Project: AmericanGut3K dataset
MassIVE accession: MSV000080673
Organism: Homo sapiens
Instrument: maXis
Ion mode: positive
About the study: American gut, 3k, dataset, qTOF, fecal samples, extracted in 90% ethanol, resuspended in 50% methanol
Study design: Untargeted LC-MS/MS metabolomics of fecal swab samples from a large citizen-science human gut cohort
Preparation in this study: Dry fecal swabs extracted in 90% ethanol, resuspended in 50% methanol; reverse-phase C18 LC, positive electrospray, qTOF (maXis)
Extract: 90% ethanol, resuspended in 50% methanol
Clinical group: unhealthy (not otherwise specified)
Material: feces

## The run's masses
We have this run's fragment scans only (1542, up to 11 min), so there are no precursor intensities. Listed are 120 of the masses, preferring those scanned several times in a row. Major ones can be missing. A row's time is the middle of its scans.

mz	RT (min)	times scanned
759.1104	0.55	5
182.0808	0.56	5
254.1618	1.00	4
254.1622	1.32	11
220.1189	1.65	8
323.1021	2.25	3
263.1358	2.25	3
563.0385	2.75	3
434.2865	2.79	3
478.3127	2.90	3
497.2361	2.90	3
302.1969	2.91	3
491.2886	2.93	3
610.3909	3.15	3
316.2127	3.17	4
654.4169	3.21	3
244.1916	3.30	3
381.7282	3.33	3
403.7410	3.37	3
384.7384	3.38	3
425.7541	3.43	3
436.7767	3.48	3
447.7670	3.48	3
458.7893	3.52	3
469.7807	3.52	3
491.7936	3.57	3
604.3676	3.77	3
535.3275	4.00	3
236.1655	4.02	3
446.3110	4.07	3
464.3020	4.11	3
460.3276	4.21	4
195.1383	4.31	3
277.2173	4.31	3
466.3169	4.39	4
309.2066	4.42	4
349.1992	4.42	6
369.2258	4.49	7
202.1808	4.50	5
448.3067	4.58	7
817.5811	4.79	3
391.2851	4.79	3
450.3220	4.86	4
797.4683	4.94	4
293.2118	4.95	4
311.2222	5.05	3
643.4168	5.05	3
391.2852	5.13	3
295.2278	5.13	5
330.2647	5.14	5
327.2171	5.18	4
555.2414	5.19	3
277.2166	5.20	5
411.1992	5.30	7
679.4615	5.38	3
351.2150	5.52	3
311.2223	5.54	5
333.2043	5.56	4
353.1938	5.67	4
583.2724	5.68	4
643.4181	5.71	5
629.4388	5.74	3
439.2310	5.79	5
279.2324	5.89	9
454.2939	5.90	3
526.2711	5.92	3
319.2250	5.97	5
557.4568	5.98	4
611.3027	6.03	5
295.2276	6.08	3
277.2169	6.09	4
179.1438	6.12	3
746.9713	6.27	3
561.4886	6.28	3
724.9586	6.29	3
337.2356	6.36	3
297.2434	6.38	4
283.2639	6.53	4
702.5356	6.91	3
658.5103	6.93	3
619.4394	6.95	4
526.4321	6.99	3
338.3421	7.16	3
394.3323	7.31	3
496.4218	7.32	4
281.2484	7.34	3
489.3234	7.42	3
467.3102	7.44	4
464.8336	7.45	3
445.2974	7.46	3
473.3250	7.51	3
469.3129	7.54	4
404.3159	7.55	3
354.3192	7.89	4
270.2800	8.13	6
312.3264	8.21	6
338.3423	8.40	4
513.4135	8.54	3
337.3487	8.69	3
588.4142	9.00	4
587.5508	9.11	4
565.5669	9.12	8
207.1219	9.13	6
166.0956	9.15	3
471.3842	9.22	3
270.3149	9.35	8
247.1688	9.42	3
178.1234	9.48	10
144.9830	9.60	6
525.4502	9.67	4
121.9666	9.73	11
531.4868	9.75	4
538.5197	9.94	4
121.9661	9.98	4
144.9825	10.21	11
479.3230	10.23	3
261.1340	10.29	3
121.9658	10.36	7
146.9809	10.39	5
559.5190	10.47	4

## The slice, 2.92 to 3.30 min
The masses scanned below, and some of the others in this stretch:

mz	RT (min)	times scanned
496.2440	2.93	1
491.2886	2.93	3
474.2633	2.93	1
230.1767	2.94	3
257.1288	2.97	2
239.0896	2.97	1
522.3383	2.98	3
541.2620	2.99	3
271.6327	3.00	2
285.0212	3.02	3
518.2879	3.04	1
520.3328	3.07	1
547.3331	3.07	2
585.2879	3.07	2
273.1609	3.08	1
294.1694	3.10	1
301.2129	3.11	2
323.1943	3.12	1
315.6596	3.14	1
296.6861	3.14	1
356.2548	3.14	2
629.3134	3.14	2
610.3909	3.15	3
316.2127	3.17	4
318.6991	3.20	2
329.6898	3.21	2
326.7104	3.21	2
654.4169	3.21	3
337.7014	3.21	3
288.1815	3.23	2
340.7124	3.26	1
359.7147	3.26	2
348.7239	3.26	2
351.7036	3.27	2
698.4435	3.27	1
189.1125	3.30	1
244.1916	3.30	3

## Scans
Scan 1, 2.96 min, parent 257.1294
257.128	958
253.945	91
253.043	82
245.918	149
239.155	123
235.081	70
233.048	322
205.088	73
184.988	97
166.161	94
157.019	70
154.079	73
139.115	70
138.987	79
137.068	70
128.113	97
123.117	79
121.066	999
Best ion formula, uncertain: C15H17N2O2+.
Fragment ions:
  257.128 precursor
  121.066 C8H9O+

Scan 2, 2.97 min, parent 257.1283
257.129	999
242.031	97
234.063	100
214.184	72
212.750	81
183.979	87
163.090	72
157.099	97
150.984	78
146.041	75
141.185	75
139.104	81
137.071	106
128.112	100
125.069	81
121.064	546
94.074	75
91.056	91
Best ion formula, uncertain: C15H17N2O2+.

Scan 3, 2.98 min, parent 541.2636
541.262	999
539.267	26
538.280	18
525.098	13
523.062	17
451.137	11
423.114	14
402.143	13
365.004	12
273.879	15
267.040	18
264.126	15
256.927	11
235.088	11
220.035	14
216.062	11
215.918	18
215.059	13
Best ion formula, uncertain: C22H46KO12+. A better scan would help confirm this.

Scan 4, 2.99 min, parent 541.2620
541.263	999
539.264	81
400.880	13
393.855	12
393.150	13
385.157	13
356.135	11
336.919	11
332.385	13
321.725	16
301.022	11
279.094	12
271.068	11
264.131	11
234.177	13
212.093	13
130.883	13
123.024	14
Best ion formula, uncertain: C22H46KO12+. A better scan would help confirm this.

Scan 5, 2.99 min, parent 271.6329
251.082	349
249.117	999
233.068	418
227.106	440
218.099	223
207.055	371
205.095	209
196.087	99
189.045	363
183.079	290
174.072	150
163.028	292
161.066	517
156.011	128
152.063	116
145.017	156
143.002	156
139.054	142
No formula scored well. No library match.

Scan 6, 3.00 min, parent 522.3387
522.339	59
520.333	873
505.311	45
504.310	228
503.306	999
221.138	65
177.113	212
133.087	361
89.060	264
Fragments with one fitting formula: 133.087 C6H13O3+, 89.060 C4H9O2+. No formula scored well. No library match.

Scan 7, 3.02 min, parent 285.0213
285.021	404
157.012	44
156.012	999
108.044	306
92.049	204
[M+H]+ of C10H9ClN4O2S, probably Sulfachloropyridazine, Nc1ccc(S(=O)(=O)Nc2ccc(Cl)nn2)cc1.
Fragment ions:
  285.021 precursor
  156.012 C6H6NO2S+
  108.044 C6H6NO+
  92.049 C6H6N+
Possible structures for C10H9ClN4O2S [M+H]+ (probability):
  0.88 Sulfachloropyridazine, Nc1ccc(S(=O)(=O)Nc2ccc(Cl)nn2)cc1
  0.04 Sulfaclozine, Nc1ccc(S(=O)(=O)Nc2cncc(Cl)n2)cc1
  0.08 something else

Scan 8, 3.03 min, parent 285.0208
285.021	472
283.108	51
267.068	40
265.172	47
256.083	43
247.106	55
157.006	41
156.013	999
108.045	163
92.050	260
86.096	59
[M+H]+ of C10H9ClN4O2S; best candidate, uncertain: Sulfachloropyridazine, Nc1ccc(S(=O)(=O)Nc2ccc(Cl)nn2)cc1.
Fragment ions:
  285.021 precursor
  156.013 C6H6NO2S+
  108.045 C6H6NO+
  92.050 C6H6N+
Possible structures for C10H9ClN4O2S [M+H]+ (probability):
  0.56 Sulfachloropyridazine, Nc1ccc(S(=O)(=O)Nc2ccc(Cl)nn2)cc1
  0.26 Sulfaclozine, Nc1ccc(S(=O)(=O)Nc2cncc(Cl)n2)cc1
  0.03 sulfachlorpyrazine, Nc1ccc(S(=O)(=O)Nc2cnc(Cl)cn2)cc1
  0.15 something else

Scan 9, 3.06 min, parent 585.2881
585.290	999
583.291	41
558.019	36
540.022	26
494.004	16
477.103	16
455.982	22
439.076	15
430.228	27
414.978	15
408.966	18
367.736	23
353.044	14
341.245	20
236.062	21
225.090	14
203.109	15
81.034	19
Best ion formula, uncertain: C24H50KO13+. A better scan would help confirm this.

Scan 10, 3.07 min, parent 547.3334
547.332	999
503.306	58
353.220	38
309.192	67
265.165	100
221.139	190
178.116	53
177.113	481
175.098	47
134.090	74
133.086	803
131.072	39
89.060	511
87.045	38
Ion formula C24H51O13+; adduct and structure open.
Fragment ions:
  547.332 precursor
  503.306 C22H47O12+ (C2H4O lost)
  353.220 C16H33O8+
  309.192 C14H29O7+
  265.165 C12H25O6+
  221.139 C10H21O5+
  177.113 C8H17O4+
  133.086 C6H13O3+
  89.060 C4H9O2+
  87.045 C4H7O2+

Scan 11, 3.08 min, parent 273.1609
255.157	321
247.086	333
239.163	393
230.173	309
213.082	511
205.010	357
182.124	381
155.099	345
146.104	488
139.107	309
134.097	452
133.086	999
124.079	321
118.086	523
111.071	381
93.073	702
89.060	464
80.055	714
Fragments with one fitting formula: 134.097 C9H12N+, 89.060 C4H9O2+. No formula scored well. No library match.

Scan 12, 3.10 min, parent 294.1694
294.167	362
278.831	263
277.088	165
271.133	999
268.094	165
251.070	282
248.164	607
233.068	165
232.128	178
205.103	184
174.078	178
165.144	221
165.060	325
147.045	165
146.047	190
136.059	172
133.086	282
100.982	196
Losses from the precursor: CH2O2 to 248.164. No formula scored well. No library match.

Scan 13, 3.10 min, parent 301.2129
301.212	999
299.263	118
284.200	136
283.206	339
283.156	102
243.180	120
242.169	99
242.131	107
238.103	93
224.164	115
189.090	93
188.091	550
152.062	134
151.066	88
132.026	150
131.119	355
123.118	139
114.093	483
Best ion formula, uncertain: C15H29N2O4+.

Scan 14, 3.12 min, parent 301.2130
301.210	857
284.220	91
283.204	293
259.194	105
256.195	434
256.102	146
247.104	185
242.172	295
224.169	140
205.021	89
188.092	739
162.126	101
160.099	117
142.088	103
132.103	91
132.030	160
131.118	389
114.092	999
Fragments with one fitting formula: 132.103 C6H14NO2+, 114.092 C6H12NO+. No formula scored well. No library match.

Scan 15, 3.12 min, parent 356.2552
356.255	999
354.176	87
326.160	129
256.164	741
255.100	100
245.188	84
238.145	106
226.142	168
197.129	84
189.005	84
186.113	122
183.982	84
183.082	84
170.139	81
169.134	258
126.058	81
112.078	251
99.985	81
Fragments with one fitting formula: 169.134 C9H17N2O+. No formula scored well. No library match.

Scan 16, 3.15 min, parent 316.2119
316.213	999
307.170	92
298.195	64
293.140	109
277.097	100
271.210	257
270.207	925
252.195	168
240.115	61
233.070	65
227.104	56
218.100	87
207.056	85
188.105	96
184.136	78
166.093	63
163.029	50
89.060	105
Likely formula C16H29NO5 ([M+H]+, ion C16H30NO5+).
Fragment ions:
  316.213 precursor
  270.207 C15H28NO3+ (CH2O2 lost)
  252.195 C15H26NO2+ (CH2O2 + H2O lost)
  89.060 C4H9O2+

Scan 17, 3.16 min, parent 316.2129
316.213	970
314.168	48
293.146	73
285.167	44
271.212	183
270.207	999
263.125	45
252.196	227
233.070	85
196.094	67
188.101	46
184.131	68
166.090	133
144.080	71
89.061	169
Likely formula C16H29NO5 ([M+H]+, ion C16H30NO5+).
Fragment ions:
  316.213 precursor
  270.207 C15H28NO3+ (CH2O2 lost)
  252.196 C15H26NO2+ (CH2O2 + H2O lost)
  89.061 C4H9O2+

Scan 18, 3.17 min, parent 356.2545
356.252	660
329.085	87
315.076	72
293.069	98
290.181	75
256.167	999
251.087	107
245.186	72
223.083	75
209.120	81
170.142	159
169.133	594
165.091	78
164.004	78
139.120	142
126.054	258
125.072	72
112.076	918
Fragments with one fitting formula: 125.072 C6H9N2O+. No formula scored well. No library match.

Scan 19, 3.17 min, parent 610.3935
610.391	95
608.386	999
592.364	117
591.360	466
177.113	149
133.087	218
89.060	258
[M+NH4]+ of C26H54O14; best candidate, uncertain: HO-PEG13-OH, OCCOCCOCCOCCOCCOCCOCCOCCOCCOCCOCCOCCOCCO. The selected precursor is its M+2 isotope peak.

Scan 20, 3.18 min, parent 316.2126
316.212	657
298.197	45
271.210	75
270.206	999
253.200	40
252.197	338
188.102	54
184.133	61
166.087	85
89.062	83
Likely formula C16H29NO5 ([M+H]+, ion C16H30NO5+). A better scan would help confirm this.
Fragment ions:
  316.212 precursor
  270.206 C15H28NO3+ (CH2O2 lost)
  252.197 C15H26NO2+ (CH2O2 + H2O lost)
  184.133 C10H18NO2+
  166.087 C9H12NO2+

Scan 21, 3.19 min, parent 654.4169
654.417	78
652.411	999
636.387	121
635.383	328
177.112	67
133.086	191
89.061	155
[M+NH4]+ of C28H58O15; best candidate, uncertain: HO-PEG14-OH, OCCOCCOCCOCCOCCOCCOCCOCCOCCOCCOCCOCCOCCOCCO. The selected precursor is its M+2 isotope peak.

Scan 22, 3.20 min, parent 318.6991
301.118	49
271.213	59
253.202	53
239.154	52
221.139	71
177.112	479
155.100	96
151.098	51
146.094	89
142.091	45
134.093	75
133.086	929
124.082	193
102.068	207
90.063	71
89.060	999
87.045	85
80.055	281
Fragments with one fitting formula: 89.060 C4H9O2+, 87.045 C4H7O2+. No formula scored well. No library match.

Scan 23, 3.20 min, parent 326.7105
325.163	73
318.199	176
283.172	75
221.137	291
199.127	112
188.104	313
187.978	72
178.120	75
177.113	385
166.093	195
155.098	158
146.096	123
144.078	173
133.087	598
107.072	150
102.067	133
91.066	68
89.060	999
Fragments with one fitting formula: 89.060 C4H9O2+. No formula scored well. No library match.

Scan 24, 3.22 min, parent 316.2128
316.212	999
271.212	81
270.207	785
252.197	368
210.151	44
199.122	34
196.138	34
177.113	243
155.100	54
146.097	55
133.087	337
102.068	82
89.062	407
Likely formula C16H29NO5 ([M+H]+, ion C16H30NO5+).
Fragment ions:
  316.212 precursor
  270.207 C15H28NO3+ (CH2O2 lost)
  252.197 C15H26NO2+ (CH2O2 + H2O lost)
  177.113 C8H17O4+
  146.097 C10H12N+
  133.087 C6H13O3+

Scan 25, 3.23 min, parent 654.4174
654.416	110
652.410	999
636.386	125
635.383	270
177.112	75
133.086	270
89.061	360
[M+NH4]+ of C28H58O15, probably HO-PEG14-OH, OCCOCCOCCOCCOCCOCCOCCOCCOCCOCCOCCOCCOCCOCCO. The selected precursor is its M+2 isotope peak.

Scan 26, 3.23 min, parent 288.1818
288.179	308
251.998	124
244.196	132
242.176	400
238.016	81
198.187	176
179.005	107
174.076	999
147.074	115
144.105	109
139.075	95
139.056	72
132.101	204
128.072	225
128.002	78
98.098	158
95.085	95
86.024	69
Likely formula C14H25NO5 ([M+H]+, ion C14H26NO5+). A better scan would help confirm this.
Fragment ions:
  288.179 precursor
  242.176 C13H24NO3+ (CH2O2 lost)
  198.187 C12H24NO+ (C2H2O4 lost)
  174.076 C7H12NO4+
  139.075 C8H11O2+
  98.098 C6H12N+
  95.085 C7H11+
  86.024 C3H4NO2+

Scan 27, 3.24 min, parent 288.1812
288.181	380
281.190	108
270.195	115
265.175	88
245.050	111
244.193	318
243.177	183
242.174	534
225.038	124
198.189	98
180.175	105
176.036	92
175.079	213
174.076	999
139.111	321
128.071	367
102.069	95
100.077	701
Likely formula C14H25NO5 ([M+H]+, ion C14H26NO5+).
Fragment ions:
  288.181 precursor
  244.193 C13H26NO3+ (CO2 lost)
  242.174 C13H24NO3+ (CH2O2 lost)
  180.175 C12H22N+
  174.076 C7H12NO4+
  128.071 C6H10NO2+
  100.077 C5H10NO+

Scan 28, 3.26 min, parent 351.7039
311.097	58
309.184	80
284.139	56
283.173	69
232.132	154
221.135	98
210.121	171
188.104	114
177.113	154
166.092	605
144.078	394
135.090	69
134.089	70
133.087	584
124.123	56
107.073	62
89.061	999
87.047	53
Fragments with one fitting formula: 133.087 C6H13O3+, 89.061 C4H9O2+. No formula scored well. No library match.

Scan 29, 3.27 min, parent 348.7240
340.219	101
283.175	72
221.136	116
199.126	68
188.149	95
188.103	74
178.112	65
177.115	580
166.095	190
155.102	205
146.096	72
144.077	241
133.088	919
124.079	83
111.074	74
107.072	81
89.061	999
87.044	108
Fragments with one fitting formula: 144.077 C5H10N3O2+, 89.061 C4H9O2+, 87.044 C4H7O2+. No formula scored well. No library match.

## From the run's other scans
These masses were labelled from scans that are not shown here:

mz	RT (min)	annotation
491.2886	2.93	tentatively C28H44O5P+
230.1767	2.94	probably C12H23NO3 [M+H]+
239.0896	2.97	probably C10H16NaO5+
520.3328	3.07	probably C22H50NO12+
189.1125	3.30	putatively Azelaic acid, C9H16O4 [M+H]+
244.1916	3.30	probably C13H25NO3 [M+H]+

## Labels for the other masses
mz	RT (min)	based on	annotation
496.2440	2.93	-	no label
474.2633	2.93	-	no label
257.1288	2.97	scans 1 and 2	tentatively C15H17N2O2+
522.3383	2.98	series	probably a PEG-type polymer or detergent, one of a series 44.026 Da apart in neutral mass
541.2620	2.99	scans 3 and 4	tentatively C22H46KO12+, in a PEG-type series, so probably a contaminant
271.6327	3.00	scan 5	no label
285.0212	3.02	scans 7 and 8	likely Sulfachloropyridazine, C10H9ClN4O2S [M+H]+, often an added standard
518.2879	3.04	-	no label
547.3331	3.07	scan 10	C24H51O13+
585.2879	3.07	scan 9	tentatively C24H50KO13+, in a PEG-type series, so probably a contaminant
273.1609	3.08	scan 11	no label
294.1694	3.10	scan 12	no label
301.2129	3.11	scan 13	tentatively C15H29N2O4+
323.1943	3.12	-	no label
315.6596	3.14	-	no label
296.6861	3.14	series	probably a PEG-type polymer or detergent, one of a series 44.026 Da apart in neutral mass
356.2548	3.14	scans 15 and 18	no label
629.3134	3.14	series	probably a PEG-type polymer or detergent, one of a series 44.026 Da apart in neutral mass
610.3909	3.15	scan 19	perhaps an isotope peak of C26H58NO14+
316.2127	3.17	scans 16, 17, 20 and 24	probably C16H29NO5 [M+H]+
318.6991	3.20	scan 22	no label
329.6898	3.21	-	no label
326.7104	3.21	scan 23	no label
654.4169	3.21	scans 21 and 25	perhaps an isotope peak of C28H62NO15+
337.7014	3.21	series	probably a PEG-type polymer or detergent, one of a series 44.026 Da apart in neutral mass
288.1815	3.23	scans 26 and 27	probably C14H25NO5 [M+H]+
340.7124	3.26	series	probably a PEG-type polymer or detergent, one of a series 44.026 Da apart in neutral mass
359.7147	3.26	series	probably a PEG-type polymer or detergent, one of a series 44.026 Da apart in neutral mass
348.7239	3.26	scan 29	no label
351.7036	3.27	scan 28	no label
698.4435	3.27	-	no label